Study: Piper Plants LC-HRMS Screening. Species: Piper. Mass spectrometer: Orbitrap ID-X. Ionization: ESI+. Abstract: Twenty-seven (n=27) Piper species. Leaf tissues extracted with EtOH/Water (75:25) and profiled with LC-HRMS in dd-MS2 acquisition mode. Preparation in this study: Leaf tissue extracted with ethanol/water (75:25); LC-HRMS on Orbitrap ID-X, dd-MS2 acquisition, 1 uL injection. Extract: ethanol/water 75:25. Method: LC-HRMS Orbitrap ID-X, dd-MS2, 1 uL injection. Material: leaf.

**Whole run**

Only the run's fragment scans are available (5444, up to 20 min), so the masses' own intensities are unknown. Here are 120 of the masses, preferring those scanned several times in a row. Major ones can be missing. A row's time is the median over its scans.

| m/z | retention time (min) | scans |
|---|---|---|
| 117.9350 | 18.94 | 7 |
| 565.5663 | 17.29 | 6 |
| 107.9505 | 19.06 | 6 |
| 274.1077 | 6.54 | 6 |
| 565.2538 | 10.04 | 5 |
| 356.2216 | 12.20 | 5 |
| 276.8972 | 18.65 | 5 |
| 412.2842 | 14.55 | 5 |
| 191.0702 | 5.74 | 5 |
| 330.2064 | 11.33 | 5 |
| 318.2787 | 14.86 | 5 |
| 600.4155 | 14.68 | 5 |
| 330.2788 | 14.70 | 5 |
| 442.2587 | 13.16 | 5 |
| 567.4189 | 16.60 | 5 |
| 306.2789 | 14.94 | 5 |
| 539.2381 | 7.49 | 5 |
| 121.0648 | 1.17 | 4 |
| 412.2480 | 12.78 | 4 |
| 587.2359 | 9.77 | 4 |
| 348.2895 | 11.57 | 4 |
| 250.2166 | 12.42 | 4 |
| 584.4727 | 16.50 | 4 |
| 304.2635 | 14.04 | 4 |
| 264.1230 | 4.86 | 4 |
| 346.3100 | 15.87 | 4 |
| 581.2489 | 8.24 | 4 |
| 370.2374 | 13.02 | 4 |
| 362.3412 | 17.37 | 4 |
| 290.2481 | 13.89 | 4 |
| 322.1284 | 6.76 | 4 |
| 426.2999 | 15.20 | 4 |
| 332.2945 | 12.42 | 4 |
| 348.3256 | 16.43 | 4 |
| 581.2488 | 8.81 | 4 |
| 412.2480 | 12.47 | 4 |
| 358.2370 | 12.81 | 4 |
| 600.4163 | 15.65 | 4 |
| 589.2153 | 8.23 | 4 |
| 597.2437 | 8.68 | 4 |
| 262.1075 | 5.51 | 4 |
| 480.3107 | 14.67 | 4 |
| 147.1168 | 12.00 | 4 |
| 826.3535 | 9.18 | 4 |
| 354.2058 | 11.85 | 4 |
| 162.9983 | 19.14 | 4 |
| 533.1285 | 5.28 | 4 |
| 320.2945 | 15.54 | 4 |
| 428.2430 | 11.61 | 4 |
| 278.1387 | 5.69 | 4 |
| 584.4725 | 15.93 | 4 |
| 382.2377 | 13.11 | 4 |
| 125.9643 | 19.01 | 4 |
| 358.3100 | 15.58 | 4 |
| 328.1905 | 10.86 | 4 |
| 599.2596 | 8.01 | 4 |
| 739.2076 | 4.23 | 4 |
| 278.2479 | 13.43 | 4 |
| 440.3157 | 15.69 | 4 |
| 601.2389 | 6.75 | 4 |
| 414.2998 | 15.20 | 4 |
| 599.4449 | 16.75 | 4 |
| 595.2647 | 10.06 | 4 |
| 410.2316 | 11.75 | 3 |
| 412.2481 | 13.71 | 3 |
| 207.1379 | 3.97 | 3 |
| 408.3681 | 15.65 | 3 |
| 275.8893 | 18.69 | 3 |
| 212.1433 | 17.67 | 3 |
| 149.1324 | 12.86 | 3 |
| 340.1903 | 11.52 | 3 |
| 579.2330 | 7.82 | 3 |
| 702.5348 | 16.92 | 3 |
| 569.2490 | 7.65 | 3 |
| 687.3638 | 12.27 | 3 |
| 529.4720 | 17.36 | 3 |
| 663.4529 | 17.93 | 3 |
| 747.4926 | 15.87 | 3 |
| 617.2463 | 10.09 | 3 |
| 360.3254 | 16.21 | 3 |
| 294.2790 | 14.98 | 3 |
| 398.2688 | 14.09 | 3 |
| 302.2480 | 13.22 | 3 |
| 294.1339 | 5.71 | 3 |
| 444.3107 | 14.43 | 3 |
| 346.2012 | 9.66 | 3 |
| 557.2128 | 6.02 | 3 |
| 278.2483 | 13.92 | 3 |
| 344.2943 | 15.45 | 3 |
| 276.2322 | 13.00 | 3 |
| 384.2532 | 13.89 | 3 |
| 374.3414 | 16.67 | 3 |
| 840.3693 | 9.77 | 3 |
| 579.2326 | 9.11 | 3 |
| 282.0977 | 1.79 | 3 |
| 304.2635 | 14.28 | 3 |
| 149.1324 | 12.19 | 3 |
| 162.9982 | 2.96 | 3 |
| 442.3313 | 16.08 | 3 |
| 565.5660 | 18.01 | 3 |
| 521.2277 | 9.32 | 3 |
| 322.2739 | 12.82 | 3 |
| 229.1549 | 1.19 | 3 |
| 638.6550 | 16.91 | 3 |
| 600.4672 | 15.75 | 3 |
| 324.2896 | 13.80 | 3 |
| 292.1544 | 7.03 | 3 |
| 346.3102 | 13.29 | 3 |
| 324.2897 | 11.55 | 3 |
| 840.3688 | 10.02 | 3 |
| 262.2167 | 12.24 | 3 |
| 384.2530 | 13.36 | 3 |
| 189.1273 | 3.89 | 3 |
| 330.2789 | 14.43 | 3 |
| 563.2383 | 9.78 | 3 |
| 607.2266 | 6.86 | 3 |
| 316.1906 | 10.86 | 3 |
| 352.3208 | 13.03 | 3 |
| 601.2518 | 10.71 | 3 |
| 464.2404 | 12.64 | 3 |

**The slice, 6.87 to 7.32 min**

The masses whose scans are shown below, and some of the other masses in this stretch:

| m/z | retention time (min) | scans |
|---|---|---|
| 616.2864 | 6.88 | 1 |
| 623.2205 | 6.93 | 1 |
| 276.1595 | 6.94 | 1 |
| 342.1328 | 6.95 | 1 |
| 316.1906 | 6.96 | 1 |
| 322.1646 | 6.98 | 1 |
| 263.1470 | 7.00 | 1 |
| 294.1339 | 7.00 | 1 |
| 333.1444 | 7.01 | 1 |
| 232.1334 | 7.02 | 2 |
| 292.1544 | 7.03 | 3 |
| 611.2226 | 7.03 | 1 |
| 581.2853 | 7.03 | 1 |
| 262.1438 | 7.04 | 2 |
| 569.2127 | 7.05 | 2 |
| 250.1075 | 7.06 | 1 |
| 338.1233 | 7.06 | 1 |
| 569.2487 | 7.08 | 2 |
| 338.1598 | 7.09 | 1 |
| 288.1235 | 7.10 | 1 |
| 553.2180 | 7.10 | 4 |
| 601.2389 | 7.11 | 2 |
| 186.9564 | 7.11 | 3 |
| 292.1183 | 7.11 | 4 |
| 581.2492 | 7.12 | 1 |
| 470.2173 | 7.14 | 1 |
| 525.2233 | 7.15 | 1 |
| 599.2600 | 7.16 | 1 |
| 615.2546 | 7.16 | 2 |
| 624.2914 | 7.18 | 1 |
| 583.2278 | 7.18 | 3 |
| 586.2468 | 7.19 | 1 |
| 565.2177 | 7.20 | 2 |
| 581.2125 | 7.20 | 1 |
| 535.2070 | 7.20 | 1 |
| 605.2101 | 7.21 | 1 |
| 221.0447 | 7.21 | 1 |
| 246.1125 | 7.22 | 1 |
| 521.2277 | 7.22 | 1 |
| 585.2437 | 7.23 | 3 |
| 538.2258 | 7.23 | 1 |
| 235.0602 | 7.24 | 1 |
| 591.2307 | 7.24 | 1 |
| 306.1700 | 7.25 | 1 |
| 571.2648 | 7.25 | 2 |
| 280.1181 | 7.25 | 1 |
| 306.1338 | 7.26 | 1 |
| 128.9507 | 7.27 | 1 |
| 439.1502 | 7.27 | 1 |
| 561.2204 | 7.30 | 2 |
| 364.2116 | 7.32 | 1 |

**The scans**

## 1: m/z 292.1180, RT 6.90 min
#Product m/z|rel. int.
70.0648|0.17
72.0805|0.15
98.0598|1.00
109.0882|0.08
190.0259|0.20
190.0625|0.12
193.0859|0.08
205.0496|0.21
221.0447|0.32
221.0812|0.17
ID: Ion C15H18NO5+, likely [M+H]+ of C15H17NO5; structure open.
Peak formulas, by exact mass: 70.0648 C4H8N+; 72.0805 C4H10N+; 98.0598 C5H8NO+; 190.0259 C10H6O4+•; 190.0625 C11H10O3+•; 193.0859 C11H13O3+; 205.0496 C11H9O4+; 221.0447 C11H9O5+; 221.0812 C12H13O4+
Candidates for C15H17NO5 [M+H]+, with the chance of each: COc1c(C(=O)C=CN(C)C)c(O)c(OC)c2occc12: 0.08; COc1cc2c(c(O)c1C=CC(=O)N1CCCC1)OCO2 (in silico): 0.03; not listed: 0.89

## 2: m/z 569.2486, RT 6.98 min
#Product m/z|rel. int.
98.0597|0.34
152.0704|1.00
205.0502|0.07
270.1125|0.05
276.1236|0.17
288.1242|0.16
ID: Low-mass fragments fit 152.0704 C8H10NO2+, 98.0597 C5H8NO+. No formula scored well. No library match.

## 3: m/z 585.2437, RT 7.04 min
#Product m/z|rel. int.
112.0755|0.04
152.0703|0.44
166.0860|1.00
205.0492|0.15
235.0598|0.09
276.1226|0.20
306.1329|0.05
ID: Low-mass fragments fit 152.0703 C8H10NO2+. Candidate ion formulas, none certain: C30H37N2O10+ 0.28. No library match.

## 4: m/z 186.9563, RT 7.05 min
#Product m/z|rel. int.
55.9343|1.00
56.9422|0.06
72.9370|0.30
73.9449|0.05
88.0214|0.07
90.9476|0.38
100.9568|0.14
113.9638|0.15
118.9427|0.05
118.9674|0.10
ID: Reads as inorganic or metal-containing ion.

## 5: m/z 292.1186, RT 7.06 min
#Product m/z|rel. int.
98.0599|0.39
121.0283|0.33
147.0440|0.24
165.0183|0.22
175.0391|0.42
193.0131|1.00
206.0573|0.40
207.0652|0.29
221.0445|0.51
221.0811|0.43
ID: Ion C15H18NO5+, likely [M+H]+ of C15H17NO5; structure open. This scan alone may not settle the call.
Peak formulas, by exact mass: 98.0599 C5H8NO+; 121.0283 C7H5O2+; 147.0440 C9H7O2+; 165.0183 C8H5O4+; 175.0391 C10H7O3+; 193.0131 C9H5O5+; 206.0573 C11H10O4+•; 207.0652 C11H11O4+; 221.0445 C11H9O5+; 221.0811 C12H13O4+

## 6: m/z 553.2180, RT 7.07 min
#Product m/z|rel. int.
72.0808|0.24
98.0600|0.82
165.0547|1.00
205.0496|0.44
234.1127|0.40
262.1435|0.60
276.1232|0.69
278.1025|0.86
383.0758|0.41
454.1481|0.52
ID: Composition C29H33N2O9+; not identified further. This ion alone may not settle the call.
Peak formulas, by exact mass: 72.0808 C4H10N+; 98.0600 C5H8NO+; 165.0547 C9H9O3+; 205.0496 C11H9O4+; 234.1127 C13H16NO3+; 262.1435 C15H20NO3+; 276.1232 C15H18NO4+; 278.1025 C14H16NO5+; 383.0758 C20H15O8+; 454.1481 C24H24NO8+

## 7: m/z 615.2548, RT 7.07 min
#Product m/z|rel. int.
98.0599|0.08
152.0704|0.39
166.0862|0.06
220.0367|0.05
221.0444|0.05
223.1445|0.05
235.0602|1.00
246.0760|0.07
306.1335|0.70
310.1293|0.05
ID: Low-mass fragments fit 166.0862 C9H12NO2+, 152.0704 C8H10NO2+, 98.0599 C5H8NO+. Candidate ion formulas, none certain: C31H39N2O11+ 0.25. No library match.

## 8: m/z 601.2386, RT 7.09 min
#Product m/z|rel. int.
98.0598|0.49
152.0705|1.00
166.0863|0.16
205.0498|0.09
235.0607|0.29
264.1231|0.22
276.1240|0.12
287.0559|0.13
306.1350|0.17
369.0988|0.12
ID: Low-mass fragments fit 166.0863 C9H12NO2+, 152.0705 C8H10NO2+, 98.0598 C5H8NO+. No formula scored well. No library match.

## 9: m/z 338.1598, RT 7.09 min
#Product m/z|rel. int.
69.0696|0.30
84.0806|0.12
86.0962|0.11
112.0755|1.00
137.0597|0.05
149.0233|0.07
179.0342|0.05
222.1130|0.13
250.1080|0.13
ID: Ion C17H24NO6+, likely [M+H]+ of C17H23NO6; structure open.
Peak formulas, by exact mass: 69.0696 C5H9+; 84.0806 C5H10N+; 86.0962 C5H12N+; 112.0755 C6H10NO+; 137.0597 C8H9O2+; 149.0233 C8H5O3+; 179.0342 C9H7O4+; 222.1130 C12H16NO3+

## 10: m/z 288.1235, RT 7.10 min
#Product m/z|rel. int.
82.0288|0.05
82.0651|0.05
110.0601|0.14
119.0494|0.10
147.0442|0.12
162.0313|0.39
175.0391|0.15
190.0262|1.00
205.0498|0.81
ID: Ion formula probably C16H18NO4+. This ion alone may not settle the call.
Peak formulas, by exact mass: 82.0288 C4H4NO+; 82.0651 C5H8N+; 110.0601 C6H8NO+; 119.0494 C8H7O+; 147.0442 C9H7O2+; 162.0313 C9H6O3+•; 175.0391 C10H7O3+; 190.0262 C10H6O4+•; 205.0498 C11H9O4+

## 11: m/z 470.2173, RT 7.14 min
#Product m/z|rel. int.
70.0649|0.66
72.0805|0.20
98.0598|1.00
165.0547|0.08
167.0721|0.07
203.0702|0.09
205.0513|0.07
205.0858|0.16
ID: Level 4: C26H31NO7 | [M+H]+.
Peak formulas, by exact mass: 70.0649 C4H8N+; 72.0805 C4H10N+; 98.0598 C5H8NO+; 165.0547 C9H9O3+; 203.0702 C12H11O3+; 205.0858 C12H13O3+

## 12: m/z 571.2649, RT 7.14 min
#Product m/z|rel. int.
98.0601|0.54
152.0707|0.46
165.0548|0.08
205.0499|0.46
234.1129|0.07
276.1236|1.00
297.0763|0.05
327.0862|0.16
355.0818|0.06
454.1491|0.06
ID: Low-mass fragments fit 152.0707 C8H10NO2+, 98.0601 C5H8NO+. No formula scored well. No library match.

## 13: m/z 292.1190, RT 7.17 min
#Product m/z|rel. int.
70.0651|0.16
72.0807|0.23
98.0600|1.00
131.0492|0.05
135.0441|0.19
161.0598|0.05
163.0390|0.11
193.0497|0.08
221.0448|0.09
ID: Ion C15H18NO5+, likely [M+H]+ of C15H17NO5; structure open.
Peak formulas, by exact mass: 70.0651 C4H8N+; 72.0807 C4H10N+; 98.0600 C5H8NO+; 131.0492 C9H7O+; 135.0441 C8H7O2+; 161.0598 C10H9O2+; 163.0390 C9H7O3+; 193.0497 C10H9O4+; 221.0448 C11H9O5+
Candidates for C15H17NO5 [M+H]+, with the chance of each: COc1cc(C2OC2C(=O)N2CCCC2)cc2c1OCO2 (in silico): 0.12; not listed: 0.88

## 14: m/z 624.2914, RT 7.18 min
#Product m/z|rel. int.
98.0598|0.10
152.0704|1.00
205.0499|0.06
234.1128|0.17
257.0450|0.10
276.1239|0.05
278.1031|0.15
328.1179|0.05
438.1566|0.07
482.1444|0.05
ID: Low-mass fragments fit 152.0704 C8H10NO2+, 98.0598 C5H8NO+. No formula scored well. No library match.

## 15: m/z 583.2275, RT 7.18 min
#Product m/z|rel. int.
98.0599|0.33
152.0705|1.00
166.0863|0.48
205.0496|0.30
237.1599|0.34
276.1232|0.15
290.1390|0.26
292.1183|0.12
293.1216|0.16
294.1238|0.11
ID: Ion C30H35N2O10+, likely [2M+H]+ of C15H17NO5; structure open. This ion alone may not settle the call.
Peak formulas, by exact mass: 98.0599 C5H8NO+; 152.0705 C8H10NO2+; 166.0863 C9H12NO2+; 205.0496 C11H9O4+; 237.1599 C13H21N2O2+; 276.1232 C15H18NO4+; 290.1390 C16H20NO4+; 292.1183 C15H18NO5+; 293.1216 C12H21O8+; 294.1238 C19H18O3+•

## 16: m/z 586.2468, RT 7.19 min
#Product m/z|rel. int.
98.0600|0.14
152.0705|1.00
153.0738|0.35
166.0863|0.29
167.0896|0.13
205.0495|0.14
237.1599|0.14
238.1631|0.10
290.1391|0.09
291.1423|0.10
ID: Low-mass fragments fit 166.0863 C9H12NO2+, 152.0705 C8H10NO2+, 98.0600 C5H8NO+. No formula scored well. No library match.

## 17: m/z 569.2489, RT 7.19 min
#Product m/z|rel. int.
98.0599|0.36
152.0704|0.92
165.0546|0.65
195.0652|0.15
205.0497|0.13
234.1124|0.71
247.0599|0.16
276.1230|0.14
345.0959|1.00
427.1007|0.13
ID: Low-mass fragments fit 152.0704 C8H10NO2+, 98.0599 C5H8NO+. Candidate ion formulas, none certain: C30H37N2O9+ 0.34. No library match.

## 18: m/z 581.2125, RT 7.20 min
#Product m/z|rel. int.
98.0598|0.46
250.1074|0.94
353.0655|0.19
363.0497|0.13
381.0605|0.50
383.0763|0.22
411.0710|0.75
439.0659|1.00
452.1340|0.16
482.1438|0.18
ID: Low-mass fragments fit 98.0598 C5H8NO+. Candidate ion formulas, none certain: C30H33N2O10+ 0.27. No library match.

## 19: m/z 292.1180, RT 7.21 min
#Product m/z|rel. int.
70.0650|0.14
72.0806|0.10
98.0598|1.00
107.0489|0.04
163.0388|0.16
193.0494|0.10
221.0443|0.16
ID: Composition C15H18NO5+; not identified further.
Peak formulas, by exact mass: 70.0650 C4H8N+; 72.0806 C4H10N+; 98.0598 C5H8NO+; 107.0489 C7H7O+; 163.0388 C9H7O3+; 193.0494 C10H9O4+; 221.0443 C11H9O5+

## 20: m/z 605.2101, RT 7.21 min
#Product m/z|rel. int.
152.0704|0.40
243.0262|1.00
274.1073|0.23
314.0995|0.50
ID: Comes out with scan 15, and the two masses fit one molecule, C15H17NO5, as [2M+H]+ there and [2M+Na]+ here. That would make the ion C30H34N2NaO10+.
Peak formulas, by exact mass: 152.0704 C8H10NO2+; 243.0262 C11H8NaO5+; 274.1073 C15H16NO4+; 314.0995 C15H17NNaO5+

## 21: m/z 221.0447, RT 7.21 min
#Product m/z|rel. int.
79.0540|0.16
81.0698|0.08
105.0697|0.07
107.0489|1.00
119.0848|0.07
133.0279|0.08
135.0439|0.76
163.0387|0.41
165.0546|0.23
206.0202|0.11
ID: Composition C11H9O5+; not identified further.
Peak formulas, by exact mass: 105.0697 C8H9+; 107.0489 C7H7O+; 133.0279 C8H5O2+; 135.0439 C8H7O2+; 163.0387 C9H7O3+; 165.0546 C9H9O3+; 206.0202 C10H6O5+•

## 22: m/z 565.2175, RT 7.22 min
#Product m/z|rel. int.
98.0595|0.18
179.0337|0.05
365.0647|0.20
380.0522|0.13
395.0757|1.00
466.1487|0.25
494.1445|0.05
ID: Low-mass fragments fit 98.0595 C5H8NO+. Candidate ion formulas, none certain: C30H33N2O9+ 0.24. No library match.

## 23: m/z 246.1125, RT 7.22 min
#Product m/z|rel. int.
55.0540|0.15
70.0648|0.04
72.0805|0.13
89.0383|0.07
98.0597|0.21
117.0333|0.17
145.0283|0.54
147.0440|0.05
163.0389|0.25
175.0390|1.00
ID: Composition C14H16NO3+; not identified further. Likely class: Benzodioxoles.
Peak formulas, by exact mass: 55.0540 C4H7+; 70.0648 C4H8N+; 72.0805 C4H10N+; 89.0383 C7H5+; 98.0597 C5H8NO+; 117.0333 C8H5O+; 145.0283 C9H5O2+; 147.0440 C9H7O2+; 163.0389 C9H7O3+; 175.0390 C10H7O3+

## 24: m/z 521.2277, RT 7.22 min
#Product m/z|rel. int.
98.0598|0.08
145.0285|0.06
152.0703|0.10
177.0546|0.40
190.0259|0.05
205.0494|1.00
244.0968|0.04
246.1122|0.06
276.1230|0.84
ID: Ion formula probably C29H33N2O7+. This ion alone may not settle the call.
Peak formulas, by exact mass: 98.0598 C5H8NO+; 145.0285 C9H5O2+; 152.0703 C8H10NO2+; 177.0546 C10H9O3+; 205.0494 C11H9O4+; 244.0968 C14H14NO3+; 246.1122 C14H16NO3+; 276.1230 C15H18NO4+

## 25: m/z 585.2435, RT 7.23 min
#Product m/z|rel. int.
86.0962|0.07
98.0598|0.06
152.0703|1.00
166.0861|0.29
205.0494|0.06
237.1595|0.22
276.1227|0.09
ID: Low-mass fragments fit 166.0861 C9H12NO2+, 152.0703 C8H10NO2+, 98.0598 C5H8NO+, 86.0962 C5H12N+. Candidate ion formulas, none certain: C30H37N2O10+ 0.25. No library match.

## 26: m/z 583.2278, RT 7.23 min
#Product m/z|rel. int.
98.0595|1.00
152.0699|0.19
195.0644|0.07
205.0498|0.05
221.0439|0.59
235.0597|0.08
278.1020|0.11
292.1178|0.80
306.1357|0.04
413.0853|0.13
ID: Ion formula probably C30H35N2O10+.
Peak formulas, by exact mass: 98.0595 C5H8NO+; 152.0699 C8H10NO2+; 195.0644 C10H11O4+; 205.0498 C11H9O4+; 221.0439 C11H9O5+; 235.0597 C12H11O5+; 278.1020 C14H16NO5+; 292.1178 C15H18NO5+; 413.0853 C21H17O9+

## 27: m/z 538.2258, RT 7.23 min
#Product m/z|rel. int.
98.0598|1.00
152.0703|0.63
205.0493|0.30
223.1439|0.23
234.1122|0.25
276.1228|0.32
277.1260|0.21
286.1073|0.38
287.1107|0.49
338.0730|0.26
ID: Low-mass fragments fit 152.0703 C8H10NO2+, 98.0598 C5H8NO+. No formula scored well. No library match.

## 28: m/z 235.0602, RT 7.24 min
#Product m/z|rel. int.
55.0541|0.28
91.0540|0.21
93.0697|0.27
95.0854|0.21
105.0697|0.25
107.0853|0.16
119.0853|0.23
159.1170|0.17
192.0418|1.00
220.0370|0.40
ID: Ion C12H11O5+, likely [M+H]+ of C12H10O5; structure open.
Peak formulas, by exact mass: 55.0541 C4H7+; 91.0540 C7H7+; 105.0697 C8H9+; 119.0853 C9H11+; 192.0418 C10H8O4+•; 220.0370 C11H8O5+•

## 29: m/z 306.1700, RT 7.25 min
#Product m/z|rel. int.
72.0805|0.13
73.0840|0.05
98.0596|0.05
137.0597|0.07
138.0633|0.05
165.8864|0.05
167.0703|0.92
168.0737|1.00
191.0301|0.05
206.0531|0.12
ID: Ion formula probably C17H24NO4+. Some main peaks are unassigned, so the spectrum may be mixed.

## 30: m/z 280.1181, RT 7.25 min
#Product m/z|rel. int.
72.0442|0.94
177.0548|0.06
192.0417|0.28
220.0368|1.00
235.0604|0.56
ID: Ion formula probably C14H18NO5+. This ion alone may not settle the call.
Peak formulas, by exact mass: 72.0442 C3H6NO+; 177.0548 C10H9O3+; 192.0417 C10H8O4+•; 220.0368 C11H8O5+•; 235.0604 C12H11O5+

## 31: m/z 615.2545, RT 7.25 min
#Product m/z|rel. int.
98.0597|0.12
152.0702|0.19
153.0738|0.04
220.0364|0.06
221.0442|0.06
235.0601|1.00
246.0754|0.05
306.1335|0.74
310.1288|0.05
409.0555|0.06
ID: Low-mass fragments fit 152.0702 C8H10NO2+, 98.0597 C5H8NO+. No formula scored well. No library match.

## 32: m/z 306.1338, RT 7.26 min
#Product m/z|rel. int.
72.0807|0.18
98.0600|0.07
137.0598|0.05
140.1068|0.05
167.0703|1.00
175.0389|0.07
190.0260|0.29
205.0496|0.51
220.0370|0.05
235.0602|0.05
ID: Ion formula probably C16H20NO5+.
Peak formulas, by exact mass: 72.0807 C4H10N+; 98.0600 C5H8NO+; 137.0598 C8H9O2+; 140.1068 C8H14NO+; 167.0703 C9H11O3+; 175.0389 C10H7O3+; 190.0260 C10H6O4+•; 205.0496 C11H9O4+; 235.0602 C12H11O5+

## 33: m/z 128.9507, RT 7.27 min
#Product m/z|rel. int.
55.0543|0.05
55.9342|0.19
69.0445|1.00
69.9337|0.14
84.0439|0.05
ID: Ion formula probably C2H3Cl2O2+. The call may need more than this one scan. Some main peaks are unassigned, so the spectrum may be mixed.

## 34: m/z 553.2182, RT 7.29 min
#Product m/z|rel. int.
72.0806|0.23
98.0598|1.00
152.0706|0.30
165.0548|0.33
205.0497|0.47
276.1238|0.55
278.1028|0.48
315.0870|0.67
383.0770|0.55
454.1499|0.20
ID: Low-mass fragments fit 152.0706 C8H10NO2+, 98.0598 C5H8NO+, 72.0806 C4H10N+. No formula scored well. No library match.

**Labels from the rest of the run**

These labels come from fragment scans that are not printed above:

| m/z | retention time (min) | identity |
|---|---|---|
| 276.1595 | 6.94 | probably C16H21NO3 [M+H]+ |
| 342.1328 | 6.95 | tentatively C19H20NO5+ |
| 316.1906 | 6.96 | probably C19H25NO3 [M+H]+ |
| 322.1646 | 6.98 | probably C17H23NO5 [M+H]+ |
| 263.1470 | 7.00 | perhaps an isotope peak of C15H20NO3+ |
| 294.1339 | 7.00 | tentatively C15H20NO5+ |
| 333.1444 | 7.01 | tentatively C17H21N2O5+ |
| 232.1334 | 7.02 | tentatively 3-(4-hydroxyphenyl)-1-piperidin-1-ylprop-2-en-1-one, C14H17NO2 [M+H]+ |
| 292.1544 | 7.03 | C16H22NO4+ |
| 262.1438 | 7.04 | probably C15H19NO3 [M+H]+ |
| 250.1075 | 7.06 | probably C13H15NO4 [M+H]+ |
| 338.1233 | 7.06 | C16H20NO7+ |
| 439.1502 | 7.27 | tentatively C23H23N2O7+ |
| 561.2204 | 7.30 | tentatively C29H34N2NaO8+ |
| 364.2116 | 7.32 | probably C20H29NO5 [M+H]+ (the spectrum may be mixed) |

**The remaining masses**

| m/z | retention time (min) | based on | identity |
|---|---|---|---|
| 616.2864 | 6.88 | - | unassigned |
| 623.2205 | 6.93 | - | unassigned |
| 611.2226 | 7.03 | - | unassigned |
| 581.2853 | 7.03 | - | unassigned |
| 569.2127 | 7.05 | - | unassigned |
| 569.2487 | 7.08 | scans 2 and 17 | unassigned |
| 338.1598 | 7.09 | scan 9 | probably C17H23NO6 [M+H]+ |
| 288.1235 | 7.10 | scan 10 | tentatively C16H18NO4+ |
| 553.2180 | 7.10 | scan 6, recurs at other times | probably C29H33N2O9+ (perhaps background, or a peak's tail) |
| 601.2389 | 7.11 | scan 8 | unassigned |
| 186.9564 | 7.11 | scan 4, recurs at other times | probably an inorganic or metal-containing ion (perhaps background, or a peak's tail) |
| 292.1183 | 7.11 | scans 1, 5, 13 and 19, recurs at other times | probably C15H17NO5 [M+H]+ (perhaps background, or a peak's tail) |
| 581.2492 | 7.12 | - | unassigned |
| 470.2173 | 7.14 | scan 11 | probably C26H31NO7 [M+H]+ |
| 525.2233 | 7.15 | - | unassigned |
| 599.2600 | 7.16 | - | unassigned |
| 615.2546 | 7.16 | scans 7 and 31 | unassigned |
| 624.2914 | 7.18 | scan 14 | unassigned |
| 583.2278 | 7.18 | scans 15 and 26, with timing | probably [2M+H]+ of the molecule that gives 605.2101 (C15H17NO5) |
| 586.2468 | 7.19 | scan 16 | unassigned |
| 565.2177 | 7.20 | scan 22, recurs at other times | unassigned (perhaps background, or a peak's tail) |
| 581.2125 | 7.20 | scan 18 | unassigned |
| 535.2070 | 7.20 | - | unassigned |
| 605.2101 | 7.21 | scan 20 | probably C15H17NO5 [2M+Na]+ |
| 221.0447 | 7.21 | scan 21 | C11H9O5+ |
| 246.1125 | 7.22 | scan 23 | C14H16NO3+ |
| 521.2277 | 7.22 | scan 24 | tentatively C29H33N2O7+ |
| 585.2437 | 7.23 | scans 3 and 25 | unassigned |
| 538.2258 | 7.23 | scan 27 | unassigned |
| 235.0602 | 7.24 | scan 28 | probably C12H10O5 [M+H]+ |
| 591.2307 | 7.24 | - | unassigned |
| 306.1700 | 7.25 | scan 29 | tentatively C17H24NO4+ (the spectrum may be mixed) |
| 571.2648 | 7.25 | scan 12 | unassigned |
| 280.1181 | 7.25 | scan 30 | tentatively C14H18NO5+ |
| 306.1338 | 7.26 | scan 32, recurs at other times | tentatively C16H20NO5+ (perhaps background, or a peak's tail) |
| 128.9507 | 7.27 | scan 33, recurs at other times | tentatively C2H3Cl2O2+ (the spectrum may be mixed) (perhaps background, or a peak's tail) |

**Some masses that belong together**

- At 7.21 min, 2 masses probably come from one molecule, C15H17NO5: 605.2101 [2M+Na]+ and 583.2278 [2M+H]+.